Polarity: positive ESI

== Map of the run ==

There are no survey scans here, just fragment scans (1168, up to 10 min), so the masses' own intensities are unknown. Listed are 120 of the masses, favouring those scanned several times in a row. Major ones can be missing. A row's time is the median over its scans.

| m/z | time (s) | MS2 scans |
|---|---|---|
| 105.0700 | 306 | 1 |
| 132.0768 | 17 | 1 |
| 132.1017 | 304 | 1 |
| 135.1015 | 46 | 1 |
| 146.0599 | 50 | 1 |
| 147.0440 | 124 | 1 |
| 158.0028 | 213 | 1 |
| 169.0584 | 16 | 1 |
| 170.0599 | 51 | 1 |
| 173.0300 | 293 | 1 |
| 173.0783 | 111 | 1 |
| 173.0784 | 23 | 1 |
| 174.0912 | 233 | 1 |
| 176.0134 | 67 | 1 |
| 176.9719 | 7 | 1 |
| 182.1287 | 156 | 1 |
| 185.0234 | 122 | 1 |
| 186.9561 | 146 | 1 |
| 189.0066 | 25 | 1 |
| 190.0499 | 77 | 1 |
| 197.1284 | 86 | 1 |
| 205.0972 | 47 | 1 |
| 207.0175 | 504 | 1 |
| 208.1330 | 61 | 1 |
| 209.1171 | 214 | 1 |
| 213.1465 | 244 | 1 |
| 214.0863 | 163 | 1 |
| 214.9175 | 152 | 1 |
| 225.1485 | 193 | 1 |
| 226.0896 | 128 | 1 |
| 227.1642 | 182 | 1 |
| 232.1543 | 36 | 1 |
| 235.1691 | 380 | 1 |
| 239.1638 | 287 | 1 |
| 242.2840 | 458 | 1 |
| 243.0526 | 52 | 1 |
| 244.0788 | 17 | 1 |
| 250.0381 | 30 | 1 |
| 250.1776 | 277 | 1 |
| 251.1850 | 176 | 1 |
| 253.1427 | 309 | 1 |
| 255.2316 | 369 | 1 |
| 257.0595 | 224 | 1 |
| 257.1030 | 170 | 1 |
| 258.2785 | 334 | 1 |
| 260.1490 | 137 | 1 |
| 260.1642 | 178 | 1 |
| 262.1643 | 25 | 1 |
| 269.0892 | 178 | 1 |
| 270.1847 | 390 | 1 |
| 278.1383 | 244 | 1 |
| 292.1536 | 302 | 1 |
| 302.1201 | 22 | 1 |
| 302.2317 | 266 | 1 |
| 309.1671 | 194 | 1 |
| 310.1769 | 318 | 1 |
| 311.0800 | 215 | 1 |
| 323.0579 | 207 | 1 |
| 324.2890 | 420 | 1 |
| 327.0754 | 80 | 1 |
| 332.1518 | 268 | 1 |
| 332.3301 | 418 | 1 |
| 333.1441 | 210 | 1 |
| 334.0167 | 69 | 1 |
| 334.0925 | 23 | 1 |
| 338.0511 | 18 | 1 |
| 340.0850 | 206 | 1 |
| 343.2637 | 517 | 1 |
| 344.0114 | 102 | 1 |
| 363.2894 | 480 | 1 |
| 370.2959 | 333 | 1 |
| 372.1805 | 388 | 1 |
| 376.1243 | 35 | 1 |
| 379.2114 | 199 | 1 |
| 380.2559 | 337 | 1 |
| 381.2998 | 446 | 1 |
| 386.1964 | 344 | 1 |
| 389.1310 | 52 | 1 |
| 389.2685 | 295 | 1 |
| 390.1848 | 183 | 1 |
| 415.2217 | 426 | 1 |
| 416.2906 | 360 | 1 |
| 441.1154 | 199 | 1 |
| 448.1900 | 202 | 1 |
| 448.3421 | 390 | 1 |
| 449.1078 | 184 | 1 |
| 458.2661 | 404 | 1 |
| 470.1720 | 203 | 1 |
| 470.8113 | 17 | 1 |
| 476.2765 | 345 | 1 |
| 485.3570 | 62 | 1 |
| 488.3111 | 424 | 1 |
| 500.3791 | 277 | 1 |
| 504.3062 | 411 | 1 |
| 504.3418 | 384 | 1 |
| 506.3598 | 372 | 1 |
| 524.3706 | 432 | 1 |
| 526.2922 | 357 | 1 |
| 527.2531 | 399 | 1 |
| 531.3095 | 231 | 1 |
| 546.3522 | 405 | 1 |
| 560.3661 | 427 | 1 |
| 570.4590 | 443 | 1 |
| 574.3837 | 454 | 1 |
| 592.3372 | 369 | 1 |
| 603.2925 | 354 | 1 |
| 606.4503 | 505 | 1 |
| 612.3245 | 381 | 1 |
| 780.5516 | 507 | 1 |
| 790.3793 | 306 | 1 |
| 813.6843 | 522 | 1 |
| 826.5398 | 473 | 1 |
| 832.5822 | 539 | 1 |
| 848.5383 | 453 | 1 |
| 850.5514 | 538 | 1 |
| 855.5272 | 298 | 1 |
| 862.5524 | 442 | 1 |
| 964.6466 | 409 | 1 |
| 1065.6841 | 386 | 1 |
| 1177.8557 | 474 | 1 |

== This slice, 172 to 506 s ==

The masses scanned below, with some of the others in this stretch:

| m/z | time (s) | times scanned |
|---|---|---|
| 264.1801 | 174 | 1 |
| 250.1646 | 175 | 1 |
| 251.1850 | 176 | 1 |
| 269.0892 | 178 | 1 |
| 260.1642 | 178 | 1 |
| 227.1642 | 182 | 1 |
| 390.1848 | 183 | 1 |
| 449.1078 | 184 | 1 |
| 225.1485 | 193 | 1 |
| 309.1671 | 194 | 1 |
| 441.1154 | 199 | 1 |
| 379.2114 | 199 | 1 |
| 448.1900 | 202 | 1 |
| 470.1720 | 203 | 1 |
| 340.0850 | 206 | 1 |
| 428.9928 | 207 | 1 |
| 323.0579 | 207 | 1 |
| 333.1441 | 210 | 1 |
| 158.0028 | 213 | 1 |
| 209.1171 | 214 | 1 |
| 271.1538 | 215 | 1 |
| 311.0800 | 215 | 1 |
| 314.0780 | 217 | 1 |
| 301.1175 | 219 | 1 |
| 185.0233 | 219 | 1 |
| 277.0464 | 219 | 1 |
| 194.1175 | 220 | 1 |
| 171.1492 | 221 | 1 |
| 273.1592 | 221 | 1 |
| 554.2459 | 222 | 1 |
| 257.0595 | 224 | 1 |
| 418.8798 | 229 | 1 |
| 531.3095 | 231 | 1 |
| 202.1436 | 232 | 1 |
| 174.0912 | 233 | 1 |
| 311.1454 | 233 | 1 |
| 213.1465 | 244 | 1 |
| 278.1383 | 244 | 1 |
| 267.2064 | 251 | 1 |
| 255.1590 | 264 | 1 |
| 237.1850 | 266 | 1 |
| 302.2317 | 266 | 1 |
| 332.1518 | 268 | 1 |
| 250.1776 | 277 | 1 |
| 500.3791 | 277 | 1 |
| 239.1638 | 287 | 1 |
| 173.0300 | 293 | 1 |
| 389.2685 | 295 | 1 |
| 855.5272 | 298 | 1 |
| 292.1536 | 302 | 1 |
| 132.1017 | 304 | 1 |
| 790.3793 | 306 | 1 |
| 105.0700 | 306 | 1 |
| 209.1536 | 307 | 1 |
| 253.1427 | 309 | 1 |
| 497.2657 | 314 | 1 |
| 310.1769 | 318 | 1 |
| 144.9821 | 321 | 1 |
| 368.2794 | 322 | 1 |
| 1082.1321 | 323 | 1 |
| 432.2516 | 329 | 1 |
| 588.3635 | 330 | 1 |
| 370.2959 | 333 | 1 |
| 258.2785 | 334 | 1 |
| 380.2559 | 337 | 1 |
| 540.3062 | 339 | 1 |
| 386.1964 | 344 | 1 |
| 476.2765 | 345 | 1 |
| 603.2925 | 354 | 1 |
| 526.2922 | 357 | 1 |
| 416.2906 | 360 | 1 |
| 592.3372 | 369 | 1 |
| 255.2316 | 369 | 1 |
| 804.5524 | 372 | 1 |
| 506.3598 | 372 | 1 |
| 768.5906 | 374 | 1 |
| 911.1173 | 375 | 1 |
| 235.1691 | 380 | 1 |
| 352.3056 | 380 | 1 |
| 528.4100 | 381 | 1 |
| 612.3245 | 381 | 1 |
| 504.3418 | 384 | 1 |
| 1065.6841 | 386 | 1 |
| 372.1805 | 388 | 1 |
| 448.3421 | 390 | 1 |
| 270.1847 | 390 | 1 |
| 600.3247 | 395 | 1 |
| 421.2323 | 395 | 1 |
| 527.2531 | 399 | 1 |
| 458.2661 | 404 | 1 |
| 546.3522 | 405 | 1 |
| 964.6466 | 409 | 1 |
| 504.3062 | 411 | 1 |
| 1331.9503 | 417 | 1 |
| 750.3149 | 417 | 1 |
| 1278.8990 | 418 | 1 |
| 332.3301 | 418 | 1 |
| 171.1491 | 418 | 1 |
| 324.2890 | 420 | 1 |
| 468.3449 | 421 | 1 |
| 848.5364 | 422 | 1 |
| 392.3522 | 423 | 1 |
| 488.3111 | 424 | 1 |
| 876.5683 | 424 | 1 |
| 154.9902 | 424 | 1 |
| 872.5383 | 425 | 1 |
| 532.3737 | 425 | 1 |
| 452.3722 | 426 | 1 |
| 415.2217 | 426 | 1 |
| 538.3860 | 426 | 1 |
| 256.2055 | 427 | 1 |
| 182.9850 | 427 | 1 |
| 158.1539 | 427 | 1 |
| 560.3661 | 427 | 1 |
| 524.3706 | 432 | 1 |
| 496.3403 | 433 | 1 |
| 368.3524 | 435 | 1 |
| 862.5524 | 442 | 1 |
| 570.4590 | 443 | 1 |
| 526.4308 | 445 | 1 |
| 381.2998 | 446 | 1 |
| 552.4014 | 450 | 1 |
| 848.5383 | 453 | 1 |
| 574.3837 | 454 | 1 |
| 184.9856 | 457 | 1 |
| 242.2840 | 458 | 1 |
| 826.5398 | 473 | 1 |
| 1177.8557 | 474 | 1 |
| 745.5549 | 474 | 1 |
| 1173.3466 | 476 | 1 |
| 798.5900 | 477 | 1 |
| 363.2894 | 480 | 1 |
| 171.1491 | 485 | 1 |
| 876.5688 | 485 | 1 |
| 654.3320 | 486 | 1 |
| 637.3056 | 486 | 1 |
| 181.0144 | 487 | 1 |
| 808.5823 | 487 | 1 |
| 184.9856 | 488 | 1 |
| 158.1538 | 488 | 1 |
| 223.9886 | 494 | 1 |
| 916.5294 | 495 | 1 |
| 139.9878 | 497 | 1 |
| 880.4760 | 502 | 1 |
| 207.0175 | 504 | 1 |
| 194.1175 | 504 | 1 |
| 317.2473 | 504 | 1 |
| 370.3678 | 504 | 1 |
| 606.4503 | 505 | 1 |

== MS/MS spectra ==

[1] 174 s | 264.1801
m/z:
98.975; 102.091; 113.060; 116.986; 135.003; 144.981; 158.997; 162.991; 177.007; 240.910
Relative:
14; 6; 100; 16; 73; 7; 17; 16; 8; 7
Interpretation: C12H26NO5+; most likely C12H22O5 as [M+NH4]+. No structure assigned. Some main peaks are unassigned, so the spectrum may be mixed.

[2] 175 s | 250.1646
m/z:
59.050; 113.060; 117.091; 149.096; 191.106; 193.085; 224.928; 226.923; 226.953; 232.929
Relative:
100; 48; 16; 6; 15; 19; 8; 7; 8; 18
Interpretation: C11H24NO5+; most likely C11H20O5 as [M+NH4]+. No structure assigned. Confidence 0.82.
Fragment ions:
- 149.096 C10H13O+
- 117.091 C6H13O2+
- 113.060 C6H9O2+
- 59.050 C3H7O+

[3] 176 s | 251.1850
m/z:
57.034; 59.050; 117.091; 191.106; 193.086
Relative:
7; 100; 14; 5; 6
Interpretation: [M+H]+ of C12H26O5; a weak lead is Tetrapropylene glycol, CC(O)COC(C)COC(C)COC(C)CO or something close to it. Confidence 0.51. Likely class: Organooxygen compounds.
Structure candidates for C12H26O5 [M+H]+, most likely first:
- Tetrapropylene glycol, CC(O)COC(C)COC(C)COC(C)CO, p=0.32
- CC(O)COCC(C)OC(C)COCC(C)O, p=0.07
- 1-[2-[2-(2-hydroxypropoxy)propoxy]propoxy]propan-2-ol, CC(O)COCC(C)OCC(C)OCC(C)O, p=0.06
- 3-[3-[3-(3-hydroxypropoxy)propoxy]propoxy]propan-1-ol, OCCCOCCCOCCCOCCCO, p=0.04
- not listed, p=0.51
Fragment ions:
- 117.091 C6H13O2+
- 59.050 C3H7O+
- 57.034 C3H5O+

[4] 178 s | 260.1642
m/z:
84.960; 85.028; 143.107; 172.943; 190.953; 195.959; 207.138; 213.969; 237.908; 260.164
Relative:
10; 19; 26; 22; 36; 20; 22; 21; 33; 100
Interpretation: Small ions: 85.028 C4H5O2+.

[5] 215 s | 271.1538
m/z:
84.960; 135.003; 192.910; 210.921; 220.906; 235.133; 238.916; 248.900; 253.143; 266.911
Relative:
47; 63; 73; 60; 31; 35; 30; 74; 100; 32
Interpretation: C14H23O5+; most likely C14H22O5 as [M+H]+. No structure assigned. Some main peaks are unassigned, so the spectrum may be mixed.

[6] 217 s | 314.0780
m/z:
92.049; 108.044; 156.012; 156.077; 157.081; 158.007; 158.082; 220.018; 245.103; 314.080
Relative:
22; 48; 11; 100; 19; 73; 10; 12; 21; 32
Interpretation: Small ions: 158.082 C7H12NO3+, 156.077 C6H10N3O2+, 108.044 C6H6NO+, 92.049 C6H6N+.

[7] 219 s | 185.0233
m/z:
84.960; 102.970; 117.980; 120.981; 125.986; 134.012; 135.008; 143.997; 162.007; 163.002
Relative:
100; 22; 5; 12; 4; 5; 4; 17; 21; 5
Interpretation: Reads as calcium adduct ion (CaC5H9N2O3+). Confidence 0.93.

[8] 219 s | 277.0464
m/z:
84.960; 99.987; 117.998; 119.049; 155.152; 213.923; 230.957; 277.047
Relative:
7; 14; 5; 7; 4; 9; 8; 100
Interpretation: Likely inorganic or metal-containing ion. Confidence 0.80.

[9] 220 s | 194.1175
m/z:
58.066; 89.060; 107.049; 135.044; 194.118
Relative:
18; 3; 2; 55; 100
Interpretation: Tentatively (4-carboxyphenyl)methyl-trimethylazanium, C[N+](C)(C)Cc1ccc(C(=O)O)cc1 (C11H16NO2, [M]+). Confidence 0.58.
Structure candidates for C11H16NO2 [M]+, most likely first:
- (4-carboxyphenyl)methyl-trimethylazanium, C[N+](C)(C)Cc1ccc(C(=O)O)cc1, p=0.58
- (3-carboxyphenyl)methyl-trimethylazanium, C[N+](C)(C)Cc1cccc(C(=O)O)c1, p=0.06
- not listed, p=0.36
Fragment ions:
- 194.118 C11H16NO2+ (precursor)
- 135.044 C8H7O2+ (loss of C3H9N)
- 58.066 C3H8N+

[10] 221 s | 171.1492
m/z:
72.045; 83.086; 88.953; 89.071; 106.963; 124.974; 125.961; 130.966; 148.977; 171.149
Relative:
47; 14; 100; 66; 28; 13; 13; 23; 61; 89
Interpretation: C9H19N2O+; most likely C9H18N2O as [M+H]+. No structure assigned. Some main peaks are unassigned, so the spectrum may be mixed.

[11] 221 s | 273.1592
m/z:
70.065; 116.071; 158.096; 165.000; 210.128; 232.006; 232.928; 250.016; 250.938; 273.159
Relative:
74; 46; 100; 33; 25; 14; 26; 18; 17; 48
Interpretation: Tentative composition C16H21N2O2+. Confidence 0.64.
Fragment ions:
- 273.159 C16H21N2O2+ (precursor)
- 210.128 C15H16N+ (loss of CH5NO2)
- 158.096 C11H12N+
- 116.071 C5H10NO2+
- 70.065 C4H8N+

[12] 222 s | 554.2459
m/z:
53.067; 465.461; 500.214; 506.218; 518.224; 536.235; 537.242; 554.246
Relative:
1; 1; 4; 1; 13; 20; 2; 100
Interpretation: Losses from the precursor: H2O to 536.235, 2 H2O to 518.224, 3 H2O to 500.214. Formula candidates: C23H40NO14+, score 0.62. If right, neutral C23H39NO14, [M+H]+. If C23H40NO14+: fragments: 536.235 C23H38NO13+, 518.224 C23H36NO12+, 500.214 C23H34NO11+.

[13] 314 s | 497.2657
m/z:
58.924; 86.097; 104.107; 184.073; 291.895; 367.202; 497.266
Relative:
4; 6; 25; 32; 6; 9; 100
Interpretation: Small ions: 104.107 C5H14NO+, 86.097 C5H12N+. Commonly read as 104.107 (choline), though other structures fit.

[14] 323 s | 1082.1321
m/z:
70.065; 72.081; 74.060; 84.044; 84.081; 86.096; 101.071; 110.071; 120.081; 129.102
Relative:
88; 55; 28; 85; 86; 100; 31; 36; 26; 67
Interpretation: Small ions: 129.102 C6H13N2O+, 120.081 C8H10N+, 110.071 C5H8N3+, 101.071 C4H9N2O+, 86.096 C5H12N+, 84.081 C5H10N+, 84.044 C4H6NO+, 74.060 C3H8NO+, 72.081 C4H10N+, 70.065 C4H8N+. Commonly read as 120.081 (phenylalanine immonium), 110.071 (histidine immonium), 86.096 (leucine or isoleucine immonium), though other structures fit.

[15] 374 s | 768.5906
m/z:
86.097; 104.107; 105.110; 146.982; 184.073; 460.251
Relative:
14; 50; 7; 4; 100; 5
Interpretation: Likely the lipid PC O-36:4 (C44H82NO7P, [M+H]+). Confidence 0.86.
Fragment ions:
- 184.073 C5H15NO4P+
- 104.107 C5H14NO+
- 86.097 C5H12N+

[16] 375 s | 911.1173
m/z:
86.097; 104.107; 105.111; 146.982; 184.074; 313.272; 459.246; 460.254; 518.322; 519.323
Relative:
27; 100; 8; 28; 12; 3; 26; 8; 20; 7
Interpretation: Small ions: 104.107 C5H14NO+, 86.097 C5H12N+. Commonly read as 104.107 (choline), though other structures fit.

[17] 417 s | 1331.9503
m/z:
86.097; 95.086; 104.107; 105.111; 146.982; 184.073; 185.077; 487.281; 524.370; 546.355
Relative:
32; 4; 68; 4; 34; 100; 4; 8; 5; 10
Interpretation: Small ions: 104.107 C5H14NO+, 86.097 C5H12N+. Commonly read as 104.107 (choline), though other structures fit.

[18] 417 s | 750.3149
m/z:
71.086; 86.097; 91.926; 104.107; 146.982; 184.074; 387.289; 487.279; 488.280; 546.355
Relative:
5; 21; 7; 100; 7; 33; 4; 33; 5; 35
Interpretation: Small ions: 104.107 C5H14NO+, 86.097 C5H12N+, 71.086 C5H11+. Commonly read as 104.107 (choline), though other structures fit.

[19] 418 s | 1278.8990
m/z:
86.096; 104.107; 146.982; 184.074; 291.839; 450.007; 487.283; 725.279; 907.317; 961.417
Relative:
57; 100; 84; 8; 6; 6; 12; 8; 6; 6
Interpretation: C68H128NO20+; most likely C34H62O10 as [2M+NH4]+. No structure assigned. This ion alone may not settle the call. Confidence 0.74.
Fragment ions:
- 487.283 C32H39O4+
- 104.107 C5H14NO+
- 86.096 C5H12N+

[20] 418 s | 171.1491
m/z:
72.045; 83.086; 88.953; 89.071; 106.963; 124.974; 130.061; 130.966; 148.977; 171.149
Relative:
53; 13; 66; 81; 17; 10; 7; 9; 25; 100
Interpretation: C9H19N2O+; most likely C9H18N2O as [M+H]+. No structure assigned. Confidence 0.87.
Structure candidates for C9H18N2O [M+H]+, most likely first:
- 3-Cyclohexyl-1,1-dimethylurea, CN(C)C(=O)NC1CCCCC1, p=0.31
- 1-Cyclohexyl-3-ethylurea, CCNC(=O)NC1CCCCC1, p=0.04
- not listed, p=0.65
Fragment ions:
- 171.149 C9H19N2O+ (precursor)
- 89.071 C3H9N2O+ (loss of C6H10)
- 83.086 C6H11+ (loss of C3H8N2O)
- 72.045 C3H6NO+ (loss of C6H13N)

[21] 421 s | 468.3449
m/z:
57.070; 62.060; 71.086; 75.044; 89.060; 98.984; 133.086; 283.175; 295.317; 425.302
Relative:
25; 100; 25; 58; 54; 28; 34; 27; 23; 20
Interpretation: Likely the lipid LPE O-18:0 (C23H50NO6P, [M+H]+). Confidence 0.70.
Fragment ions:
- 425.302 C21H46O6P+ (loss of C2H5N)
- 98.984 H4O4P+
- 75.044 C3H7O2+
- 71.086 C5H11+
- 62.060 C2H8NO+
- 57.070 C4H9+

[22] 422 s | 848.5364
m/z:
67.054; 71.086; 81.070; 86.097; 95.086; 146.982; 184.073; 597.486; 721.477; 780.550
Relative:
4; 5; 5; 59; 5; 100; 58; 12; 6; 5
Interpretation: Small ions: 86.097 C5H12N+, 81.070 C6H9+.

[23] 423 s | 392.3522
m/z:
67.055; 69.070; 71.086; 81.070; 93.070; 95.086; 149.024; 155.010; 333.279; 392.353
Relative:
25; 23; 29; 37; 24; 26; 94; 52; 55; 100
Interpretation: The ion is C25H46NO2+. A better scan would help confirm this. Confidence 0.92.
Fragment ions:
- 392.353 C25H46NO2+ (precursor)
- 333.279 C22H37O2+ (loss of C3H9N)
- 95.086 C7H11+
- 93.070 C7H9+
- 81.070 C6H9+
- 71.086 C5H11+
- 69.070 C5H9+
- 67.055 C5H7+

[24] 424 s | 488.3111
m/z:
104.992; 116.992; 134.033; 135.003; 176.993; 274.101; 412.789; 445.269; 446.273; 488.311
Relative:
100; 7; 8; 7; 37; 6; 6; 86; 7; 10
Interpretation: The ion is C23H48NNaO6P+. Confidence 0.99.
Fragment ions:
- 488.311 C23H48NNaO6P+ (precursor)
- 445.269 C21H43NaO6P+ (loss of C2H5N)
- 176.993 C3H7NaO5P+

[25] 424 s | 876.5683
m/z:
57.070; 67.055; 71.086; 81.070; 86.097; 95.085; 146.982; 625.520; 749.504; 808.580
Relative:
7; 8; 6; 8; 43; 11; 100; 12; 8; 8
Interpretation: Small ions: 95.085 C7H11+, 86.097 C5H12N+, 81.070 C6H9+, 71.086 C5H11+, 67.055 C5H7+, 57.070 C4H9+.

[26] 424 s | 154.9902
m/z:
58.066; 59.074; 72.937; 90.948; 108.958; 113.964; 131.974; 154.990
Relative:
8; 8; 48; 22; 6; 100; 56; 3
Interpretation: Likely inorganic or metal-containing ion. Confidence 0.80.

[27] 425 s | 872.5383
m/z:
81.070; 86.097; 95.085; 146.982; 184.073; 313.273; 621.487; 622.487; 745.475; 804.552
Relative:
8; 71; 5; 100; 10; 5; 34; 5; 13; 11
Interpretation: Small ions: 95.085 C7H11+, 86.097 C5H12N+, 81.070 C6H9+.

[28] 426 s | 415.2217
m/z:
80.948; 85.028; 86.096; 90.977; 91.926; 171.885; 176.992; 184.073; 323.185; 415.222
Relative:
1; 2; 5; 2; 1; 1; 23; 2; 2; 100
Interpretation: Small ions: 86.096 C5H12N+, 85.028 C4H5O2+.

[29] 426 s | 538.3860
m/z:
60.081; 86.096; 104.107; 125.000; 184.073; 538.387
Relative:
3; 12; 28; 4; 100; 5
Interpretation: LPC 19:0, C27H56NO7P, [M+H]+; lysophosphatidylcholine by its class-specific fragments. The spectrum gives chain length, not branching or attachment site.
Fragment ions:
- 538.387 C27H57NO7P+ (precursor)
- 184.073 C5H15NO4P+
- 104.107 C5H14NO+
- 86.096 C5H12N+

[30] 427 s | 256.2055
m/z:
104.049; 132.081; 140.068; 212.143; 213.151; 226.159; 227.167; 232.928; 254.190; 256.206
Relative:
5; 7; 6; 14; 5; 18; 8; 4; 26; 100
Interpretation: Tentative composition C18H26N+. Confidence 0.89.
Fragment ions:
- 256.206 C18H26N+ (precursor)
- 227.167 C16H21N+•
- 226.159 C16H20N+ (loss of C2H6)
- 213.151 C15H19N+•
- 212.143 C15H18N+ (loss of C3H8)
- 132.081 C9H10N+
- 104.049 C7H6N+

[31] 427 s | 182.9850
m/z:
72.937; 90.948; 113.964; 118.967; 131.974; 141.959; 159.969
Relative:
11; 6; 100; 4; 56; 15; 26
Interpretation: Likely inorganic or metal-containing ion. Confidence 0.80.

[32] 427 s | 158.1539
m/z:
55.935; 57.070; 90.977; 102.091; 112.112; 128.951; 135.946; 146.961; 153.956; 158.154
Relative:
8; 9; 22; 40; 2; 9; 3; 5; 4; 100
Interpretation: C9H20NO+; most likely C9H19NO as [M+H]+. No structure assigned. Confidence 0.87.
Structure candidates for C9H19NO [M+H]+, most likely first:
- 3-methyl-N-(2-methylpropyl)butanamide, CC(C)CNC(=O)CC(C)C, p=0.06
- N-(2-methylpropyl)pentanamide, CCCCC(=O)NCC(C)C, p=0.06
- N,N-dibutylformamide, CCCCN(C=O)CCCC, p=0.05
- not listed, p=0.83
Fragment ions:
- 158.154 C9H20NO+ (precursor)
- 112.112 C7H14N+ (loss of C2H6O)
- 102.091 C5H12NO+ (loss of C4H8)
- 57.070 C4H9+

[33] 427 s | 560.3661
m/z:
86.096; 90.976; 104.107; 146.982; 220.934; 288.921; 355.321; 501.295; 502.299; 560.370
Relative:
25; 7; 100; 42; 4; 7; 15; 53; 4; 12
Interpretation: Elutes with scan 29, and the two masses fit one molecule, C27H56NO7P, as [M+H]+ there and [M+Na]+ here. Likely the lipid LPC 19:0 (C27H56NO7P, [M+Na]+). Confidence 0.89.
Fragment ions:
- 560.370 C27H56NNaO7P+ (precursor)
- 501.295 C24H47NaO7P+ (loss of C3H9N)
- 355.321 C22H43O3+
- 146.982 C2H5NaO4P+
- 104.107 C5H14NO+
- 86.096 C5H12N+

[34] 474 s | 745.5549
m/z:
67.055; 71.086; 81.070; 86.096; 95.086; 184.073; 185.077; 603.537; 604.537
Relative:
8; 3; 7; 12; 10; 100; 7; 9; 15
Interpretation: Tentative composition C41H79NO8P+. The selected precursor is its M+1 isotope peak. Confidence 0.76.

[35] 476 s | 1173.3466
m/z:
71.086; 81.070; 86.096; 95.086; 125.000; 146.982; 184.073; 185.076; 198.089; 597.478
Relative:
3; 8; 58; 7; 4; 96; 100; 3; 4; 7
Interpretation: Small ions: 95.086 C7H11+, 86.096 C5H12N+, 81.070 C6H9+.

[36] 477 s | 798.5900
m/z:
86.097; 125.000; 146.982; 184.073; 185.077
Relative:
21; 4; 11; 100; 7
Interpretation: Tentative composition C45H83NO8P+.

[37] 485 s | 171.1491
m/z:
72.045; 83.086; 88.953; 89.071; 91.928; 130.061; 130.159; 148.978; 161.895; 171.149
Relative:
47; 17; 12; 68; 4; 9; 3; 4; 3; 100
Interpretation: Tentatively 3-Cyclohexyl-1,1-dimethylurea, CN(C)C(=O)NC1CCCCC1 (C9H18N2O, [M+H]+). A better scan would help confirm this. Confidence 0.69.
Structure candidates for C9H18N2O [M+H]+, most likely first:
- 3-Cyclohexyl-1,1-dimethylurea, CN(C)C(=O)NC1CCCCC1, p=0.69
- not listed, p=0.31
Fragment ions:
- 171.149 C9H19N2O+ (precursor)
- 89.071 C3H9N2O+ (loss of C6H10)
- 83.086 C6H11+ (loss of C3H8N2O)
- 72.045 C3H6NO+ (loss of C6H13N)

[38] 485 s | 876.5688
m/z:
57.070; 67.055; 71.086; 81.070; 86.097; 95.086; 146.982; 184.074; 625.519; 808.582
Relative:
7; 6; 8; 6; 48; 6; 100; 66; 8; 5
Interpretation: Small ions: 95.086 C7H11+, 86.097 C5H12N+, 81.070 C6H9+, 71.086 C5H11+, 67.055 C5H7+, 57.070 C4H9+.

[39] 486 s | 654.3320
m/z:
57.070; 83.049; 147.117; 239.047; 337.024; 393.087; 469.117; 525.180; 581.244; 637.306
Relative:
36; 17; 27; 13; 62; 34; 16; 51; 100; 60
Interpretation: Tentatively CC(C)(C)c1ccc(OP2(=O)OCC3(CO2)COP(=O)(Oc2ccc(C(C)(C)C)cc2C(C)(C)C)OC3)c(C(C)(C)C)c1 (C33H50O8P2, [M+NH4]+). Confidence 0.64. Likely class: Organic phosphoric acids and derivatives.
Structure candidates for C33H50O8P2 [M+NH4]+, most likely first:
- CC(C)(C)c1ccc(OP2(=O)OCC3(CO2)COP(=O)(Oc2ccc(C(C)(C)C)cc2C(C)(C)C)OC3)c(C(C)(C)C)c1, p=0.64
- not listed, p=0.36
Fragment ions:
- 637.306 C33H51O8P2+ (loss of NH3)
- 581.244 C29H43O8P2+ (loss of C4H11N)
- 525.180 C25H35O8P2+
- 469.117 C21H27O8P2+
- 393.087 C15H23O8P2+
- 337.024 C11H15O8P2+
- 239.047 C11H12O4P+
- 147.117 C11H15+
- 83.049 C5H7O+
- 57.070 C4H9+

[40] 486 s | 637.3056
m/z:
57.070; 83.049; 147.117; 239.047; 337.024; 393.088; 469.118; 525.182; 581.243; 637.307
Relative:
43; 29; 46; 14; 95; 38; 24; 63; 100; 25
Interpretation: Elutes with scan 39, and the two masses fit one molecule, C33H50O8P2, as [M+NH4]+ there and [M+H]+ here. Tentatively CC(C)(C)c1ccc(OP2(=O)OCC3(CO2)COP(=O)(Oc2ccc(C(C)(C)C)cc2C(C)(C)C)OC3)c(C(C)(C)C)c1 (C33H50O8P2, [M+H]+). Confidence 0.65. Likely class: Organic phosphoric acids and derivatives.
Structure candidates for C33H50O8P2 [M+H]+, most likely first:
- CC(C)(C)c1ccc(OP2(=O)OCC3(CO2)COP(=O)(Oc2ccc(C(C)(C)C)cc2C(C)(C)C)OC3)c(C(C)(C)C)c1, p=0.65
- not listed, p=0.35
Fragment ions:
- 637.307 C33H51O8P2+ (precursor)
- 581.243 C29H43O8P2+ (loss of C4H8)
- 525.182 C25H35O8P2+
- 469.118 C21H27O8P2+
- 337.024 C11H15O8P2+
- 239.047 C11H12O4P+
- 147.117 C11H15+
- 83.049 C5H7O+
- 57.070 C4H9+

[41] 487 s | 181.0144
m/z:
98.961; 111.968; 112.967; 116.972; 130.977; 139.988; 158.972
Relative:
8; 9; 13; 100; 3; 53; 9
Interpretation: Likely inorganic or metal-containing ion. Confidence 0.80.

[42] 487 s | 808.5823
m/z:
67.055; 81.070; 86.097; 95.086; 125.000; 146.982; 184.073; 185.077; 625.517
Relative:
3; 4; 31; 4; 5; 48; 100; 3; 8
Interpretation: Tentative composition C44H84NNaO8P+. Confidence 0.52.
Fragment ions:
- 146.982 C2H5NaO4P+
- 95.086 C7H11+
- 86.097 C5H12N+
- 81.070 C6H9+

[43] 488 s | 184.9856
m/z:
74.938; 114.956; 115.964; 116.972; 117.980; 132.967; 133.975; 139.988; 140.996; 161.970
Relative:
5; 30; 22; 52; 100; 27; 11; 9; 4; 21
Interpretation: Likely inorganic or metal-containing ion. Confidence 0.80.

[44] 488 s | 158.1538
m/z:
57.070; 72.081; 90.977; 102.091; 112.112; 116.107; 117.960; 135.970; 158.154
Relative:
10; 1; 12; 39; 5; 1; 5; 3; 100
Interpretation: C9H20NO+; most likely C9H19NO as [M+H]+. No structure assigned. Confidence 0.89.
Fragment ions:
- 158.154 C9H20NO+ (precursor)
- 112.112 C7H14N+ (loss of C2H6O)
- 102.091 C5H12NO+ (loss of C4H8)
- 57.070 C4H9+

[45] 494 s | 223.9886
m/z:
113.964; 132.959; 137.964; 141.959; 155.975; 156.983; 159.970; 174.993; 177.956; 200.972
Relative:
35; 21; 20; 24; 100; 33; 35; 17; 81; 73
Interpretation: Likely inorganic or metal-containing ion. Confidence 0.80.

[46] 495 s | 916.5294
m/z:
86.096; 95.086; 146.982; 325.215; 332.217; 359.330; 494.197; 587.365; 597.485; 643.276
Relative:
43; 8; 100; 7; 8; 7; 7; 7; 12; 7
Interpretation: Small ions: 95.086 C7H11+, 86.096 C5H12N+. Commonly read as 86.096 (leucine or isoleucine immonium), though other structures fit.

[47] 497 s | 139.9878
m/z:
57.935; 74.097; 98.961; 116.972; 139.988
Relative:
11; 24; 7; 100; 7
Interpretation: Likely inorganic or metal-containing ion. Confidence 0.80.

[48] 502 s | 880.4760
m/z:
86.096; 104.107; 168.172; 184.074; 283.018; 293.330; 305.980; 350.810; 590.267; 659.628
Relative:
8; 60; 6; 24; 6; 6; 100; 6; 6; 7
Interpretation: Small ions: 104.107 C5H14NO+, 86.096 C5H12N+. Commonly read as 104.107 (choline), though other structures fit.

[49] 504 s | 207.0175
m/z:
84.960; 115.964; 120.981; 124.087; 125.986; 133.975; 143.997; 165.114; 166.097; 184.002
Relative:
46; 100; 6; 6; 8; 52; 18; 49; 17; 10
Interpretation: Likely inorganic or metal-containing ion. A better scan would help confirm this. Confidence 0.78.

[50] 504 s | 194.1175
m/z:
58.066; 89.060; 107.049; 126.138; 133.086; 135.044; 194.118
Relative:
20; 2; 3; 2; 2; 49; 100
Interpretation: Tentatively (4-carboxyphenyl)methyl-trimethylazanium, C[N+](C)(C)Cc1ccc(C(=O)O)cc1 (C11H16NO2, [M]+). Confidence 0.58.
Structure candidates for C11H16NO2 [M]+, most likely first:
- (4-carboxyphenyl)methyl-trimethylazanium, C[N+](C)(C)Cc1ccc(C(=O)O)cc1, p=0.58
- (3-carboxyphenyl)methyl-trimethylazanium, C[N+](C)(C)Cc1cccc(C(=O)O)c1, p=0.06
- not listed, p=0.36
Fragment ions:
- 194.118 C11H16NO2+ (precursor)
- 135.044 C8H7O2+ (loss of C3H9N)
- 107.049 C7H7O+ (loss of C4H9NO)
- 58.066 C3H8N+

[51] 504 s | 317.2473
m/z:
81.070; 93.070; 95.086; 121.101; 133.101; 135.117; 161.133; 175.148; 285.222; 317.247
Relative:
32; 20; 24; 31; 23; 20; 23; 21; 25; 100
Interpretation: Tentatively the lipid FA 20:5 methyl ester (C21H32O2, [M+H]+). Confidence 0.58.
Fragment ions:
- 317.247 C21H33O2+ (precursor)
- 285.222 C20H29O+ (loss of CH4O)
- 175.148 C13H19+
- 161.133 C12H17+
- 135.117 C10H15+
- 133.101 C10H13+
- 121.101 C9H13+
- 95.086 C7H11+
- 93.070 C7H9+
- 81.070 C6H9+

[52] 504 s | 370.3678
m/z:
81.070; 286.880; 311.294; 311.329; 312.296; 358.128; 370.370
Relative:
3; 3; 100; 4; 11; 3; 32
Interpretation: [M]+ of C23H48NO2; probably Choline stearate, CCCCCCCCCCCCCCCCCC(=O)OCC[N+](C)(C)C or a near isomer. Confidence 0.79. Likely class: Organonitrogen compounds.
Fragment ions:
- 370.370 C23H48NO2+ (precursor)
- 311.294 C20H39O2+ (loss of C3H9N)

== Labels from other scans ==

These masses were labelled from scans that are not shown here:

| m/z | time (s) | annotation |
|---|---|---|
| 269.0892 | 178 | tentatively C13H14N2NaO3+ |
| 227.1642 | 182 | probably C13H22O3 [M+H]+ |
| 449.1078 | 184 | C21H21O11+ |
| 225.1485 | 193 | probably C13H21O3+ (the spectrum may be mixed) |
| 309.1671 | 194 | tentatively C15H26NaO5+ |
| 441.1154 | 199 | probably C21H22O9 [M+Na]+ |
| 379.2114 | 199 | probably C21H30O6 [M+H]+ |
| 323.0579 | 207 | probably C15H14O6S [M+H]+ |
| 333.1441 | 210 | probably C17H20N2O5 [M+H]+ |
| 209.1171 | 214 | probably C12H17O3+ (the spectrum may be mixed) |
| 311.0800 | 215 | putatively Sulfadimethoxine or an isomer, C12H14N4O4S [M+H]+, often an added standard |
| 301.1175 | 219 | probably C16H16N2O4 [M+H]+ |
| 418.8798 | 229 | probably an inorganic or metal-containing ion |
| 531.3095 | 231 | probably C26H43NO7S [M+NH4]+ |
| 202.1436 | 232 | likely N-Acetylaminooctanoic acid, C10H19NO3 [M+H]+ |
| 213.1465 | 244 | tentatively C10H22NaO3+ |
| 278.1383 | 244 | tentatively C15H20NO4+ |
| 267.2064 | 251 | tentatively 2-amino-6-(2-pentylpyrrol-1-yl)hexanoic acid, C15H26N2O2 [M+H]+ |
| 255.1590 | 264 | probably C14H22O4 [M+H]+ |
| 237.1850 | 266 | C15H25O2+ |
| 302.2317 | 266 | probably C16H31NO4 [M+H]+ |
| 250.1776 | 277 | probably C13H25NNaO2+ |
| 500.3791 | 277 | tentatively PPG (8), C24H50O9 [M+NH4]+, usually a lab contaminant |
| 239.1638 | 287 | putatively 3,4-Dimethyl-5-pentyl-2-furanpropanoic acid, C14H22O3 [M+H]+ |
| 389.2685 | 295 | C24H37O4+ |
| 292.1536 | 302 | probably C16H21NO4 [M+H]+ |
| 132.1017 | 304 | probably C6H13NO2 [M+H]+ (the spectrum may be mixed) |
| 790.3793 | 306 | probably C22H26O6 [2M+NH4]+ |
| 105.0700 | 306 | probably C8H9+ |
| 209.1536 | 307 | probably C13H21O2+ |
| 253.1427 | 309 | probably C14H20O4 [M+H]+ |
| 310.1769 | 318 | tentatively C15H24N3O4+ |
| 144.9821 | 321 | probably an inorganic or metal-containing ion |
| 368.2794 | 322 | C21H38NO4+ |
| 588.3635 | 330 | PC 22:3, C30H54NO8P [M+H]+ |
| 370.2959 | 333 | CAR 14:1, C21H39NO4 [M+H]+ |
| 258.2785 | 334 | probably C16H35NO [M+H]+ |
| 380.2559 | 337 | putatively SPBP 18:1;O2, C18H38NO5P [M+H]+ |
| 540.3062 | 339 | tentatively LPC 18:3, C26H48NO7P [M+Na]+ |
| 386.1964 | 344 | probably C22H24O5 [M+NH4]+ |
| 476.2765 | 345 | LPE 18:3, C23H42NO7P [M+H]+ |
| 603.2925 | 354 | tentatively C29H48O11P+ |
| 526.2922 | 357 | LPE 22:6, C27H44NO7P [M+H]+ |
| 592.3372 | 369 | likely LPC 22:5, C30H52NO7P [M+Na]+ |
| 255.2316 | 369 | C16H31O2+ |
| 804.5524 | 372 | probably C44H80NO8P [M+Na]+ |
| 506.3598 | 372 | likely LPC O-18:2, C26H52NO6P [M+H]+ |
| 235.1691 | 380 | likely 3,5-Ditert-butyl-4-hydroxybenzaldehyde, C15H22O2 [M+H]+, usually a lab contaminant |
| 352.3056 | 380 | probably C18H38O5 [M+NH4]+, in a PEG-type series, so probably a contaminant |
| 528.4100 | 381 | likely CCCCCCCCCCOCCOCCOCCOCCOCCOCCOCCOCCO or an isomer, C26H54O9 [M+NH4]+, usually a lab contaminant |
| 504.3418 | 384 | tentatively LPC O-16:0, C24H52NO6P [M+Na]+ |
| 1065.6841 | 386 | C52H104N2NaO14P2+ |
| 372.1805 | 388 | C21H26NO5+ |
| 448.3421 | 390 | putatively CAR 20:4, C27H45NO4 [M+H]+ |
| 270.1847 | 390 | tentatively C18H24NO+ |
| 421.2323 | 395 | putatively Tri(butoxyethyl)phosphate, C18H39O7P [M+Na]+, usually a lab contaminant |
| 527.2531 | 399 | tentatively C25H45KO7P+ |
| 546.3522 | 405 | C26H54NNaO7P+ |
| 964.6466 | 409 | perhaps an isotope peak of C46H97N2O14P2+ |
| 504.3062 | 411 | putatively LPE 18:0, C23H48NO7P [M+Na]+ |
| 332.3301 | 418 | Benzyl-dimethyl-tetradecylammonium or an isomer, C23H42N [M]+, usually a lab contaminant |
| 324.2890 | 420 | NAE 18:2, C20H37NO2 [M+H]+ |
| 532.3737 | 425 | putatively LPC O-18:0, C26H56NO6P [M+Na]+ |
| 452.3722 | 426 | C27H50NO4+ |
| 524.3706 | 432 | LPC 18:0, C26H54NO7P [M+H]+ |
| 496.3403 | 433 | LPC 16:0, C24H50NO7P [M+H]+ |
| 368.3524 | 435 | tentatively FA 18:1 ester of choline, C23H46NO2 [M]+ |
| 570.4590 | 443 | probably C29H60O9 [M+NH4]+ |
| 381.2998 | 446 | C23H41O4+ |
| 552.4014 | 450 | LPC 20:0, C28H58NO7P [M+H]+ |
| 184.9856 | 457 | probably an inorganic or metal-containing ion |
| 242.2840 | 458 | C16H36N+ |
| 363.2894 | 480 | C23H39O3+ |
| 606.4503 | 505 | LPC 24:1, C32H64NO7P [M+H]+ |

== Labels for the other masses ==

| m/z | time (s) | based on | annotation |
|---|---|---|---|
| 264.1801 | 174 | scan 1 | probably C12H22O5 [M+NH4]+ (the spectrum may be mixed) |
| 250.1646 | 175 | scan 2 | probably C11H20O5 [M+NH4]+ |
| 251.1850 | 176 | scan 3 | tentatively Tetrapropylene glycol or an isomer, C12H26O5 [M+H]+, usually a lab contaminant |
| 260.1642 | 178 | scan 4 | unknown |
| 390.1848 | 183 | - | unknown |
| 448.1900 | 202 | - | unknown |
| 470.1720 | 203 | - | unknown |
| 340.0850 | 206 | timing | probably [M+NH4]+ of the molecule that gives 323.0579 (C15H14O6S) |
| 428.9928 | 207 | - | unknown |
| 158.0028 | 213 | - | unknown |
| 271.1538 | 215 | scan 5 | probably C14H22O5 [M+H]+ (the spectrum may be mixed) |
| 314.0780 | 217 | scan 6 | unknown |
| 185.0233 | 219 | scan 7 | probably a calcium adduct ion |
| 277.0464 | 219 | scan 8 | probably an inorganic or metal-containing ion |
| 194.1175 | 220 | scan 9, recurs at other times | tentatively (4-carboxyphenyl)methyl-trimethylazanium, C11H16NO2 [M]+, usually a lab contaminant (perhaps background, or a peak's tail) |
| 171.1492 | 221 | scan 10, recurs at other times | probably C9H18N2O [M+H]+ (the spectrum may be mixed) (perhaps background, or a peak's tail) |
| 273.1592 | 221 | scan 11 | tentatively C16H21N2O2+ |
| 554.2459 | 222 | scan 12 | unknown |
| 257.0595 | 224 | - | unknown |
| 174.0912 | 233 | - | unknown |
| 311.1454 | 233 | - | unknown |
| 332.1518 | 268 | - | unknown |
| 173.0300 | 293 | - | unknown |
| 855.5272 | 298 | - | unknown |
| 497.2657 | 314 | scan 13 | unknown |
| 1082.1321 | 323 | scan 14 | unknown |
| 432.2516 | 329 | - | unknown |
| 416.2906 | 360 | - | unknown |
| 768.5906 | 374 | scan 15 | likely PC O-36:4, C44H82NO7P [M+H]+ |
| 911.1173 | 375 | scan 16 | unknown |
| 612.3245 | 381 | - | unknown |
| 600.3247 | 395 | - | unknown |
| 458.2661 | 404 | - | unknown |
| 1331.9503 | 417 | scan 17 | unknown |
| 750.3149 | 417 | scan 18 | unknown |
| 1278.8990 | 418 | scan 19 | probably C34H62O10 [2M+NH4]+ |
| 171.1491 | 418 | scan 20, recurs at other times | probably C9H18N2O [M+H]+ (perhaps background, or a peak's tail) |
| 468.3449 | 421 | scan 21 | likely LPE O-18:0, C23H50NO6P [M+H]+ |
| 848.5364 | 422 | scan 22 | unknown |
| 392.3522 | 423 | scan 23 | probably C25H46NO2+ |
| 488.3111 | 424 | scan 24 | C23H48NNaO6P+ |
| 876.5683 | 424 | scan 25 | unknown |
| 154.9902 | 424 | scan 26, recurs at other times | probably an inorganic or metal-containing ion (perhaps background, or a peak's tail) |
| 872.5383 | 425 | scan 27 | unknown |
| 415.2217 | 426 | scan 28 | unknown |
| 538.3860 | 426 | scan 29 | LPC 19:0, C27H56NO7P [M+H]+ |
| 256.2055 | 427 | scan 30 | tentatively C18H26N+ |
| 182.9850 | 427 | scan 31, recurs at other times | probably an inorganic or metal-containing ion (perhaps background, or a peak's tail) |
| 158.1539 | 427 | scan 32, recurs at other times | probably C9H19NO [M+H]+ (perhaps background, or a peak's tail) |
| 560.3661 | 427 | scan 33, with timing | probably [M+Na]+ of the molecule that gives 538.3860 (LPC 19:0) |
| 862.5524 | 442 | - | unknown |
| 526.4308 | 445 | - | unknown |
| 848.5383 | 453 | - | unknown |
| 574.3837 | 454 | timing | probably [M+Na]+ of the molecule that gives 552.4014 (LPC 20:0) |
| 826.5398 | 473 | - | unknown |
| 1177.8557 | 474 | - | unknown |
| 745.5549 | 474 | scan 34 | perhaps an isotope peak of C41H79NO8P+ |
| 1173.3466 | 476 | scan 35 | unknown |
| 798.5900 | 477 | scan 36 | perhaps an isotope peak of C45H83NO8P+ |
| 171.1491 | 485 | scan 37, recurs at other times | tentatively 3-Cyclohexyl-1,1-dimethylurea, C9H18N2O [M+H]+ (perhaps background, or a peak's tail) |
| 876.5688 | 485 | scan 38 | unknown |
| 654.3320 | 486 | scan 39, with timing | probably [M+NH4]+ of the molecule that gives 637.3056 (C33H50O8P2), usually a lab contaminant |
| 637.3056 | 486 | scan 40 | tentatively CC(C)(C)c1ccc(OP2(=O)OCC3(CO2)COP(=O)(Oc2ccc(C(C)(C)C)cc2C(C)(C)C)OC3)c(C(C)(C)C)c1, C33H50O8P2 [M+H]+, usually a lab contaminant |
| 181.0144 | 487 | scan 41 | probably an inorganic or metal-containing ion |
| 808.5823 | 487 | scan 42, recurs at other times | tentatively C44H84NNaO8P+ (perhaps background, or a peak's tail) |
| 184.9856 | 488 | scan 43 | probably an inorganic or metal-containing ion |
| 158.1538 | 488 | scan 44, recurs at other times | probably C9H19NO [M+H]+ (perhaps background, or a peak's tail) |
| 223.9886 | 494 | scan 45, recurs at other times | probably an inorganic or metal-containing ion (perhaps background, or a peak's tail) |
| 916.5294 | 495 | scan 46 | unknown |
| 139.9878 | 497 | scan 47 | probably an inorganic or metal-containing ion |
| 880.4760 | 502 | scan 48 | unknown |
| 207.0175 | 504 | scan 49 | probably an inorganic or metal-containing ion |
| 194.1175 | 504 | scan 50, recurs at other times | tentatively (4-carboxyphenyl)methyl-trimethylazanium, C11H16NO2 [M]+, usually a lab contaminant (perhaps background, or a peak's tail) |
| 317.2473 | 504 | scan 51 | tentatively FA 20:5 methyl ester, C21H32O2 [M+H]+ |
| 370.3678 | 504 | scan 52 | likely Choline stearate or an isomer, C23H48NO2 [M]+ |

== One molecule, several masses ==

- At 207 s, 2 masses probably come from one molecule, C15H14O6S: 323.0579 [M+H]+ and 340.0850 [M+NH4]+.
- At 426 s, 2 masses probably come from one molecule, LPC 19:0 (C27H56NO7P): 538.3860 [M+H]+ and 560.3661 [M+Na]+.
- At 450 s, 2 masses probably come from one molecule, LPC 20:0 (C28H58NO7P): 552.4014 [M+H]+ and 574.3837 [M+Na]+.
- At 486 s, 2 masses probably come from one molecule, tentatively CC(C)(C)c1ccc(OP2(=O)OCC3(CO2)COP(=O)(Oc2ccc(C(C)(C)C)cc2C(C)(C)C)OC3)c(C(C)(C)C)c1 (C33H50O8P2), usually a lab contaminant: 637.3056 [M+H]+ and 654.3320 [M+NH4]+.